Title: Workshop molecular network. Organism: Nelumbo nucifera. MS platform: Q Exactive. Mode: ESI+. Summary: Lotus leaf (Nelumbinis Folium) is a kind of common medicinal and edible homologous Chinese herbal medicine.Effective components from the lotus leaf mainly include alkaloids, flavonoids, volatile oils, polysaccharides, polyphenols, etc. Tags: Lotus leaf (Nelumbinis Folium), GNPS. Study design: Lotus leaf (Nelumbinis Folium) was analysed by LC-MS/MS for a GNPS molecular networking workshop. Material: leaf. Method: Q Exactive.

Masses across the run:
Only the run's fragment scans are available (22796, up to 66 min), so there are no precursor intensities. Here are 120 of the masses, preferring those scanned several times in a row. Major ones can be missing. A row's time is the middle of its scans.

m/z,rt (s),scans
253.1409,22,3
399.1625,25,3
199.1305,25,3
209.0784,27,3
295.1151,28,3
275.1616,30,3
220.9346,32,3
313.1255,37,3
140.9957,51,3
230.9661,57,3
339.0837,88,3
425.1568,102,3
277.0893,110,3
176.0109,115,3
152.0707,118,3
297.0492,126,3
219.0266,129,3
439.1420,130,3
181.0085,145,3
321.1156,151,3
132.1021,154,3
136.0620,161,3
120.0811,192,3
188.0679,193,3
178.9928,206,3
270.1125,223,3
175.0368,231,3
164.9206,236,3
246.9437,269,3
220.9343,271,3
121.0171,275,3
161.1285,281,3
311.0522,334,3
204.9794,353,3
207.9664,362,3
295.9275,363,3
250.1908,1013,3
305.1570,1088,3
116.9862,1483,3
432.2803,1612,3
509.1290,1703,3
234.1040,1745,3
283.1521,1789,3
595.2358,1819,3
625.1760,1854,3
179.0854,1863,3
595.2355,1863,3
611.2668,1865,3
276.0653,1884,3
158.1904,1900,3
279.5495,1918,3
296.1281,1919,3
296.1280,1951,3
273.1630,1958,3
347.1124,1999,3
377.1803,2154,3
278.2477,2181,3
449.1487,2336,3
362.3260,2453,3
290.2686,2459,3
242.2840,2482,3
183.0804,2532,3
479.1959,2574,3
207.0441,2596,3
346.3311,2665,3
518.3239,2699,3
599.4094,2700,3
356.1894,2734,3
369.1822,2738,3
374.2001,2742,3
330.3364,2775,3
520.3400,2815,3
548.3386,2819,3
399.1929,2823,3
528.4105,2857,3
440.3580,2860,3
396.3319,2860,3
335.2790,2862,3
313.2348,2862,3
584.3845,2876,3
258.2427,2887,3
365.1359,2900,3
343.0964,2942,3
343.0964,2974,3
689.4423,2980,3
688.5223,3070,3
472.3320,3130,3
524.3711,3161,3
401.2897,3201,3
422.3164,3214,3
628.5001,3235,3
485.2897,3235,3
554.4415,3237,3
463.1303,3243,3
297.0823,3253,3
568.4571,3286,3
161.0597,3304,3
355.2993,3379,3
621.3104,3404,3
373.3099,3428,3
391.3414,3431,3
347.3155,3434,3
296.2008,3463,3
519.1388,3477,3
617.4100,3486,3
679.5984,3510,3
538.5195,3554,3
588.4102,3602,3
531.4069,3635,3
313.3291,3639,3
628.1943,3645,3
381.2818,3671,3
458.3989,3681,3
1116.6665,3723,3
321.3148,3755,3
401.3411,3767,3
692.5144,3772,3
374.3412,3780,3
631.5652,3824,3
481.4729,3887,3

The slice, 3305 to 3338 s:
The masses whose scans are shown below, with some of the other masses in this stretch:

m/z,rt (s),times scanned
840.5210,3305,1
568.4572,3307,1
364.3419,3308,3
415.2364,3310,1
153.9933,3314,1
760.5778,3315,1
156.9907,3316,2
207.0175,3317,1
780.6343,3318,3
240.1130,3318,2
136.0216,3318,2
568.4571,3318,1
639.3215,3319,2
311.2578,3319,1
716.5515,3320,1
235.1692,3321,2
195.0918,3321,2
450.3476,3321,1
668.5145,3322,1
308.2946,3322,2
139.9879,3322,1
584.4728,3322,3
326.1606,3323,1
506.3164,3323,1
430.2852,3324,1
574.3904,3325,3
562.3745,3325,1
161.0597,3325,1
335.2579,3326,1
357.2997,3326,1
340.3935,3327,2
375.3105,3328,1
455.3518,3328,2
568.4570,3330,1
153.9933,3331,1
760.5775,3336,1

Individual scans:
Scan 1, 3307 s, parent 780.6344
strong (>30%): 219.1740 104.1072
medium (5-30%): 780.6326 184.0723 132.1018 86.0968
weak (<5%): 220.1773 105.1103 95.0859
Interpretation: Ion formula probably C46H86NO8+.
Peak assignments: 780.6326: C46H86NO8+ (precursor); 219.1740: C15H23O+; 132.1018: C6H14NO2+; 104.1072: C5H14NO+; 95.0859: C7H11+; 86.0968: C5H12N+

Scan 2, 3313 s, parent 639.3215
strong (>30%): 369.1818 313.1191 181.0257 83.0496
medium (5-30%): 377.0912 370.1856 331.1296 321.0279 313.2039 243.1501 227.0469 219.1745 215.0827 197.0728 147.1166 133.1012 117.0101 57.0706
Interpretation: Low-mass fragments fit 147.1166 C11H15+, 133.1012 C10H13+, 83.0496 C5H7O+.

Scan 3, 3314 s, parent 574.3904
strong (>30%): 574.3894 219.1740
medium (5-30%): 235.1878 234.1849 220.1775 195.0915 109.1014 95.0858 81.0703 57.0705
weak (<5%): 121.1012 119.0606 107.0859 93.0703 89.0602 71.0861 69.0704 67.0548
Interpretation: Low-mass fragments fit 121.1012 C9H13+, 119.0606 C7H7N2+, 109.1014 C8H13+, 107.0859 C8H11+, 95.0858 C7H11+, 93.0703 C7H9+, 89.0602 C4H9O2+, 81.0703 C6H9+, 71.0861 C5H11+, 69.0704 C5H9+, 67.0548 C5H7+.

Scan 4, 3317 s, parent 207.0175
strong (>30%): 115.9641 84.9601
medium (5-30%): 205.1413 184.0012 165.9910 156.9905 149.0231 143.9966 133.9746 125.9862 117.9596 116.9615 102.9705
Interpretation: Reads as inorganic or metal-containing ion. (p = 0.80)

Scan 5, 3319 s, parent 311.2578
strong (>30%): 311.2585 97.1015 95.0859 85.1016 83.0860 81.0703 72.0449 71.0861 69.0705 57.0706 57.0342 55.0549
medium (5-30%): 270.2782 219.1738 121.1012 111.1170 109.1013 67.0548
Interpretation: Likely formula C19H36O4 ([M+H-H2O]+, ion C19H35O3+). (p = 0.86). Class: Glycerolipids.
Peak assignments: 311.2585: C19H35O3+ (precursor); 121.1012: C9H13+; 111.1170: C8H15+; 109.1013: C8H13+; 97.1015: C7H13+; 95.0859: C7H11+; 85.1016: C6H13+; 83.0860: C6H11+; 81.0703: C6H9+; 71.0861: C5H11+; 69.0705: C5H9+; 67.0548: C5H7+; 57.0706: C4H9+; 57.0342: C3H5O+; 55.0549: C4H7+

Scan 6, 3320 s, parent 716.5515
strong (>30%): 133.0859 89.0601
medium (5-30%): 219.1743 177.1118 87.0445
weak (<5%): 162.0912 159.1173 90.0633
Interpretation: Tentatively CCCCCCCCCCCCCCOCCOCCOCCOCCOCCOCCOCCOCCOCCOCCOCCO or a related isomer (C36H74O12, [M+NH4]+). (p = 0.59). Class: Organooxygen compounds.
Peak assignments: 219.1743: C15H23O+; 177.1118: C8H17O4+; 162.0912: C10H12NO+; 159.1173: C12H15+; 133.0859: C6H13O3+; 89.0601: C4H9O2+; 87.0445: C4H7O2+

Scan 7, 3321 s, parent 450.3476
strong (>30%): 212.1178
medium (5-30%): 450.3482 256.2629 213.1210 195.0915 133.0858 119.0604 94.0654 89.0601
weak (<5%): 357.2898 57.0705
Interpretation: Likely formula C29H43N3O ([M+H]+, ion C29H44N3O+). (p = 0.93).
Ranked candidates for C29H43N3O [M+H]+: CCCCCCCCCCCCCCCC(=O)NC(=Nc1ccccc1)Nc1ccccc1 (in silico): 22%; not listed: 78%
Peak assignments: 450.3482: C29H44N3O+ (precursor); 357.2898: C23H37N2O+; 256.2629: C16H34NO+; 212.1178: C13H14N3+; 195.0915: C13H11N2+; 119.0604: C7H7N2+; 94.0654: C6H8N+; 57.0705: C4H9+

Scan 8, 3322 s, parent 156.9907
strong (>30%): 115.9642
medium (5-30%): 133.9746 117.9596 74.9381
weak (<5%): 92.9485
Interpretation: Reads as inorganic or metal-containing ion. (p = 0.80)

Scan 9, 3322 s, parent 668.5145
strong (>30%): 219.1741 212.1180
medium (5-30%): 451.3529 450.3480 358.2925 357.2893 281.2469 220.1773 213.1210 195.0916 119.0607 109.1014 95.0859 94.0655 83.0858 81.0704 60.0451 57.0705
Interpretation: Low-mass fragments fit 119.0607 C7H7N2+, 109.1014 C8H13+, 95.0859 C7H11+, 94.0655 C6H8N+, 83.0858 C6H11+, 81.0704 C6H9+.

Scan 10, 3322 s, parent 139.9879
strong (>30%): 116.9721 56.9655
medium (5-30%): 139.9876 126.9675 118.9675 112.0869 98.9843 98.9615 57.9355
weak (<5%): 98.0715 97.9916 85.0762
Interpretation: Reads as inorganic or metal-containing ion. (p = 0.80)

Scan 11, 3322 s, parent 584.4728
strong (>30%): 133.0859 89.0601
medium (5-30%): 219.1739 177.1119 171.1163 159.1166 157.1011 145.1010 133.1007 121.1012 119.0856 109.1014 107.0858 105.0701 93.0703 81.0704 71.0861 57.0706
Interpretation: Likely formula C30H62O9 ([M+NH4]+, ion C30H66NO9+). (p = 0.75).
Ranked candidates for C30H62O9 [M+NH4]+: CCCCCCCCCCCCCCOCCOCCOCCOCCOCCOCCOCCOCCO: 38%; CCCCCCCCOCCOCCOCCOCCOCCOCCOCCOCCOCCCCCC: 3%; not listed: 59%
Peak assignments: 219.1739: C15H23O+; 177.1119: C8H17O4+; 171.1163: C13H15+; 159.1166: C12H15+; 157.1011: C12H13+; 145.1010: C11H13+; 133.1007: C10H13+; 133.0859: C6H13O3+; 121.1012: C9H13+; 119.0856: C9H11+; 109.1014: C8H13+; 107.0858: C8H11+; 105.0701: C8H9+; 93.0703: C7H9+; 89.0601: C4H9O2+; 81.0704: C6H9+; 71.0861: C5H11+; 57.0706: C4H9+

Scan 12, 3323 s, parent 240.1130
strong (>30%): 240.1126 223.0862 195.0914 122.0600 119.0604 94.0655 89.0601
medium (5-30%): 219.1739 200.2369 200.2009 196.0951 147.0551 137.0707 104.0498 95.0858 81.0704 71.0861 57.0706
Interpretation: Likely formula C14H13N3O ([M+H]+, ion C14H14N3O+). (p = 0.95).
Peak assignments: 240.1126: C14H14N3O+ (precursor); 223.0862: C14H11N2O+; 195.0914: C13H11N2+; 147.0551: C8H7N2O+; 137.0707: C7H9N2O+; 122.0600: C7H8NO+; 119.0604: C7H7N2+; 104.0498: C7H6N+; 94.0655: C6H8N+; 81.0704: C6H9+; 57.0706: C4H9+

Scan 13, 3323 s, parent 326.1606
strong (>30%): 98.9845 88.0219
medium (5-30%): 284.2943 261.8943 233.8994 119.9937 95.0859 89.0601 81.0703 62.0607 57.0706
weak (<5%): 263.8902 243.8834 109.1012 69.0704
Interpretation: Tentatively CN(C)C(=S)Sc1cc(C(C)(C)C)c(O)c(C(C)(C)C)c1 or a related isomer (C17H27NOS2, [M+H]+). (p = 0.51).
Ranked candidates for C17H27NOS2 [M+H]+: CN(C)C(=S)Sc1cc(C(C)(C)C)c(O)c(C(C)(C)C)c1: 28%; not listed: 72%
Peak assignments: 119.9937: C3H6NS2+; 109.1012: C8H13+; 95.0859: C7H11+; 88.0219: C3H6NS+; 81.0703: C6H9+; 69.0704: C5H9+; 62.0607: C2H8NO+; 57.0706: C4H9+

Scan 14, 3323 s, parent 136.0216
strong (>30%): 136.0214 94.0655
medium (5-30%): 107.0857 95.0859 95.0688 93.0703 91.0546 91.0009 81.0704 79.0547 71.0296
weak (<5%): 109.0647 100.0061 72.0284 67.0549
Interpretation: Ion formula probably C7H6NS+. The call may need more than this one scan. Much of the strong signal is not assigned to this ion.

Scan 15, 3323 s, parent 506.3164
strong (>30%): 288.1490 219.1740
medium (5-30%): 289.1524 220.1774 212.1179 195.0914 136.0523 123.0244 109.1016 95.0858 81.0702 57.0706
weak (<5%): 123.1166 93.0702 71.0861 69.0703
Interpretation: Low-mass fragments fit 109.1016 C8H13+, 95.0858 C7H11+, 81.0702 C6H9+.

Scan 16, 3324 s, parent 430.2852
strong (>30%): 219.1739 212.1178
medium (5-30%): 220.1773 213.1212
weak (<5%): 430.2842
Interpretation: Ion formula probably C28H36N3O+. (p = 0.63).
Ranked candidates for C28H35N3O [M+H]+: CC(C)(C)c1cc(CNC(=Nc2ccccc2)Nc2ccccc2)cc(C(C)(C)C)c1O (in silico): 13%; not listed: 87%
Peak assignments: 430.2842: C28H36N3O+ (precursor); 219.1739: C15H23O+; 212.1178: C13H14N3+

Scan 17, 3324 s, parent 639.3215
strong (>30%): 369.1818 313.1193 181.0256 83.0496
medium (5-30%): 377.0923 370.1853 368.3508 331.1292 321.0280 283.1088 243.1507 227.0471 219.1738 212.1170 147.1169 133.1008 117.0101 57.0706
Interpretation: Low-mass fragments fit 147.1169 C11H15+, 83.0496 C5H7O+.

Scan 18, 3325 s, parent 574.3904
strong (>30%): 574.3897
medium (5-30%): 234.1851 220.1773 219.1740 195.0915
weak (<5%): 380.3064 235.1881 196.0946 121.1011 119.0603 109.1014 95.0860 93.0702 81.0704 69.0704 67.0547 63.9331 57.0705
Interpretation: Low-mass fragments fit 121.1011 C9H13+, 119.0603 C7H7N2+, 109.1014 C8H13+, 95.0860 C7H11+, 93.0702 C7H9+, 81.0704 C6H9+, 69.0704 C5H9+, 67.0547 C5H7+.

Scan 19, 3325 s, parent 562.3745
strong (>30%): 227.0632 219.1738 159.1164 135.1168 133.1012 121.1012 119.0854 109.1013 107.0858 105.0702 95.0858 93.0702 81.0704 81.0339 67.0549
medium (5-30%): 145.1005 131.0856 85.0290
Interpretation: Ion formula probably C32H52NO7+. (p = 0.63).
Peak assignments: 219.1738: C15H23O+; 159.1164: C12H15+; 145.1005: C11H13+; 135.1168: C10H15+; 133.1012: C10H13+; 131.0856: C10H11+; 121.1012: C9H13+; 119.0854: C9H11+; 109.1013: C8H13+; 107.0858: C8H11+; 105.0702: C8H9+; 95.0858: C7H11+; 93.0702: C7H9+; 85.0290: C4H5O2+; 81.0704: C6H9+; 81.0339: C5H5O+; 67.0549: C5H7+

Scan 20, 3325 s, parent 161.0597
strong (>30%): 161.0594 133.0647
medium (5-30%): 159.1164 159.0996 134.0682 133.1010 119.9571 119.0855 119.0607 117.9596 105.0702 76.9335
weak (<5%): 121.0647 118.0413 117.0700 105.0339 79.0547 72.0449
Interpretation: Ion formula probably C10H9O2+.

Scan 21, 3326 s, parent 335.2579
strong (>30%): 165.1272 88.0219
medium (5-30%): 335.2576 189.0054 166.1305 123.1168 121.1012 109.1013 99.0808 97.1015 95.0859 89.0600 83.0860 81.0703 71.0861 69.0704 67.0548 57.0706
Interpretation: The ion is C21H35O3+. (p = 1.00).
Peak assignments: 335.2576: C21H35O3+ (precursor); 165.1272: C11H17O+; 123.1168: C9H15+; 121.1012: C9H13+; 109.1013: C8H13+; 99.0808: C6H11O+; 97.1015: C7H13+; 95.0859: C7H11+; 83.0860: C6H11+; 81.0703: C6H9+; 71.0861: C5H11+; 69.0704: C5H9+; 67.0548: C5H7+; 57.0706: C4H9+

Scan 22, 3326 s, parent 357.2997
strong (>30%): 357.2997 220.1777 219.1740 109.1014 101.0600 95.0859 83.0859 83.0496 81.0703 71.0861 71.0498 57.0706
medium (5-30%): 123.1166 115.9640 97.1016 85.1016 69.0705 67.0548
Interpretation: The ion is C21H41O4+. (p = 0.98).
Peak assignments: 357.2997: C21H41O4+ (precursor); 123.1166: C9H15+; 109.1014: C8H13+; 101.0600: C5H9O2+; 97.1016: C7H13+; 95.0859: C7H11+; 85.1016: C6H13+; 83.0859: C6H11+; 83.0496: C5H7O+; 81.0703: C6H9+; 71.0861: C5H11+; 71.0498: C4H7O+; 69.0705: C5H9+; 67.0548: C5H7+; 57.0706: C4H9+

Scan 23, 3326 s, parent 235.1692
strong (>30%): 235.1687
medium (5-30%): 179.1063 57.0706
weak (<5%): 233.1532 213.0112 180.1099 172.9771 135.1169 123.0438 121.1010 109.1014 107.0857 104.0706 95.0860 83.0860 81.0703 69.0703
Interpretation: Tentatively 3,5-Ditert-butyl-4-hydroxybenzaldehyde, CC(C)(C)c1cc(C=O)cc(C(C)(C)C)c1O or a related isomer (C15H22O2, [M+H]+). (p = 0.55).
Ranked candidates for C15H22O2 [M+H]+: 3,5-Ditert-butyl-4-hydroxybenzaldehyde, CC(C)(C)c1cc(C=O)cc(C(C)(C)C)c1O: 42%; 3,5-Di-tert-butylsalicylaldehyde, CC(C)(C)c1cc(C=O)c(O)c(C(C)(C)C)c1: 6%; not listed: 52%
Peak assignments: 235.1687: C15H23O2+ (precursor); 179.1063: C11H15O2+; 135.1169: C10H15+; 123.0438: C7H7O2+; 121.1010: C9H13+; 109.1014: C8H13+; 107.0857: C8H11+; 95.0860: C7H11+; 83.0860: C6H11+; 81.0703: C6H9+; 69.0703: C5H9+; 57.0706: C4H9+

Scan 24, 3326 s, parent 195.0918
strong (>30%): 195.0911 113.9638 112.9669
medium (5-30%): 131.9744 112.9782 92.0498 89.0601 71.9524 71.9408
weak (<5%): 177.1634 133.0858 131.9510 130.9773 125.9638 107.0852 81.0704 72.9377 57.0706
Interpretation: Ion formula probably C13H11N2+. Possibly formed in the source.

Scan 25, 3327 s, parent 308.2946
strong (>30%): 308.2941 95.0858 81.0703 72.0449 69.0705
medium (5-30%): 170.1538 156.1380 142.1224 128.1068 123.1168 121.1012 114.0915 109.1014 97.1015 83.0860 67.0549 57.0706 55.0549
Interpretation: Tentatively the lipid FA 18:2 amide of dimethylamine (C20H37NO, [M+H]+). (p = 0.56).
Peak assignments: 308.2941: C20H38NO+ (precursor); 170.1538: C10H20NO+; 156.1380: C9H18NO+; 142.1224: C8H16NO+; 128.1068: C7H14NO+; 123.1168: C9H15+; 121.1012: C9H13+; 114.0915: C6H12NO+; 109.1014: C8H13+; 97.1015: C7H13+; 95.0858: C7H11+; 83.0860: C6H11+; 81.0703: C6H9+; 72.0449: C3H6NO+; 69.0705: C5H9+; 67.0549: C5H7+; 57.0706: C4H9+; 55.0549: C4H7+

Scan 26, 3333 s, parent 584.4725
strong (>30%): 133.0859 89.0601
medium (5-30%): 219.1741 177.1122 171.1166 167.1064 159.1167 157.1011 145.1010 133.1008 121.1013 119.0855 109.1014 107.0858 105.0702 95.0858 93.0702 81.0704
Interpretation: Likely formula C30H62O9 ([M+NH4]+, ion C30H66NO9+). A better scan would help confirm this. (p = 0.70).
Ranked candidates for C30H62O9 [M+NH4]+: CCCCCCCCCCCCCCOCCOCCOCCOCCOCCOCCOCCOCCO: 24%; not listed: 76%
Peak assignments: 219.1741: C15H23O+; 177.1122: C8H17O4+; 171.1166: C13H15+; 167.1064: C10H15O2+; 159.1167: C12H15+; 157.1011: C12H13+; 145.1010: C11H13+; 133.1008: C10H13+; 133.0859: C6H13O3+; 121.1013: C9H13+; 119.0855: C9H11+; 109.1014: C8H13+; 107.0858: C8H11+; 105.0702: C8H9+; 95.0858: C7H11+; 93.0702: C7H9+; 89.0601: C4H9O2+; 81.0704: C6H9+

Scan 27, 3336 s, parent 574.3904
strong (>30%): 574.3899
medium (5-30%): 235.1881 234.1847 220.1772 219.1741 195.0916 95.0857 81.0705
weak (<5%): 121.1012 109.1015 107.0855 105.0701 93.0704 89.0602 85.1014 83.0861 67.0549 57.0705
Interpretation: Low-mass fragments fit 121.1012 C9H13+, 109.1015 C8H13+, 107.0855 C8H11+, 105.0701 C8H9+, 95.0857 C7H11+, 93.0704 C7H9+, 89.0602 C4H9O2+, 85.1014 C6H13+, 83.0861 C6H11+.

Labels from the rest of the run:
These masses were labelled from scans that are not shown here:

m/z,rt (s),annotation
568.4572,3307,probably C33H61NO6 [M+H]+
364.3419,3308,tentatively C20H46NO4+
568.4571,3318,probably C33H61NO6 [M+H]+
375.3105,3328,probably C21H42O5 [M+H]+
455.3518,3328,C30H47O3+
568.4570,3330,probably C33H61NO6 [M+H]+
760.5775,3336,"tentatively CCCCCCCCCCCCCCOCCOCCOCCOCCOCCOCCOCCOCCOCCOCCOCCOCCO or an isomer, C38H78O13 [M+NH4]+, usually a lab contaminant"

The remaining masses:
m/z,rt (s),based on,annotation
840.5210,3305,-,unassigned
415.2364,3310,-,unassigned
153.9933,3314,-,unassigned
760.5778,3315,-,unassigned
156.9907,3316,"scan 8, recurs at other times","probably an inorganic or metal-containing ion (perhaps background, or a peak's tail)"
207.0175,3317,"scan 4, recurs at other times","probably an inorganic or metal-containing ion (perhaps background, or a peak's tail)"
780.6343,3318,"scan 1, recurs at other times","tentatively C46H86NO8+ (perhaps background, or a peak's tail)"
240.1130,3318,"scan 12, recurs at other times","probably C14H13N3O [M+H]+ (perhaps background, or a peak's tail)"
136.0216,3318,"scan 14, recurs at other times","tentatively C7H6NS+ (the spectrum may be mixed) (perhaps background, or a peak's tail)"
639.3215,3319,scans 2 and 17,unassigned
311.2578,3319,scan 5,probably C19H36O4 [M+H-H2O]+
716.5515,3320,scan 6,"tentatively CCCCCCCCCCCCCCOCCOCCOCCOCCOCCOCCOCCOCCOCCOCCOCCO or an isomer, C36H74O12 [M+NH4]+, usually a lab contaminant"
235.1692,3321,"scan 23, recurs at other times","tentatively 3,5-Ditert-butyl-4-hydroxybenzaldehyde or an isomer, C15H22O2 [M+H]+, usually a lab contaminant (perhaps background, or a peak's tail)"
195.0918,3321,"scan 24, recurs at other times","tentatively C13H11N2+ (perhaps background, or a peak's tail)"
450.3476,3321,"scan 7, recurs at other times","probably C29H43N3O [M+H]+ (perhaps background, or a peak's tail)"
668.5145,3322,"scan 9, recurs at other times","unassigned (perhaps background, or a peak's tail)"
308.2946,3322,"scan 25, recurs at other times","tentatively FA 18:2 amide of dimethylamine, C20H37NO [M+H]+ (perhaps background, or a peak's tail)"
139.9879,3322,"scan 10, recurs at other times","probably an inorganic or metal-containing ion (perhaps background, or a peak's tail)"
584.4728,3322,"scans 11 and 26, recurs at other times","probably C30H62O9 [M+NH4]+ (perhaps background, or a peak's tail)"
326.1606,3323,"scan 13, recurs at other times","tentatively CN(C)C(=S)Sc1cc(C(C)(C)C)c(O)c(C(C)(C)C)c1 or an isomer, C17H27NOS2 [M+H]+ (perhaps background, or a peak's tail)"
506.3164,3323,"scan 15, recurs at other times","unassigned (perhaps background, or a peak's tail)"
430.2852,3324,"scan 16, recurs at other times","tentatively C28H36N3O+ (perhaps background, or a peak's tail)"
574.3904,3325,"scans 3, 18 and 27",unassigned
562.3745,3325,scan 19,tentatively C32H52NO7+
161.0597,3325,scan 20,tentatively C10H9O2+
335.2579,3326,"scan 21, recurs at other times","C21H35O3+ (perhaps background, or a peak's tail)"
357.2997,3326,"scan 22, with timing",probably [M+H-H2O]+ of the molecule that gives 375.3105 (C21H42O5)
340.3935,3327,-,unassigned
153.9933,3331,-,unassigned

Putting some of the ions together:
- At 3328 s, 2 masses probably come from one molecule, C21H42O5: 375.3105 [M+H]+ and 357.2997 [M+H-H2O]+.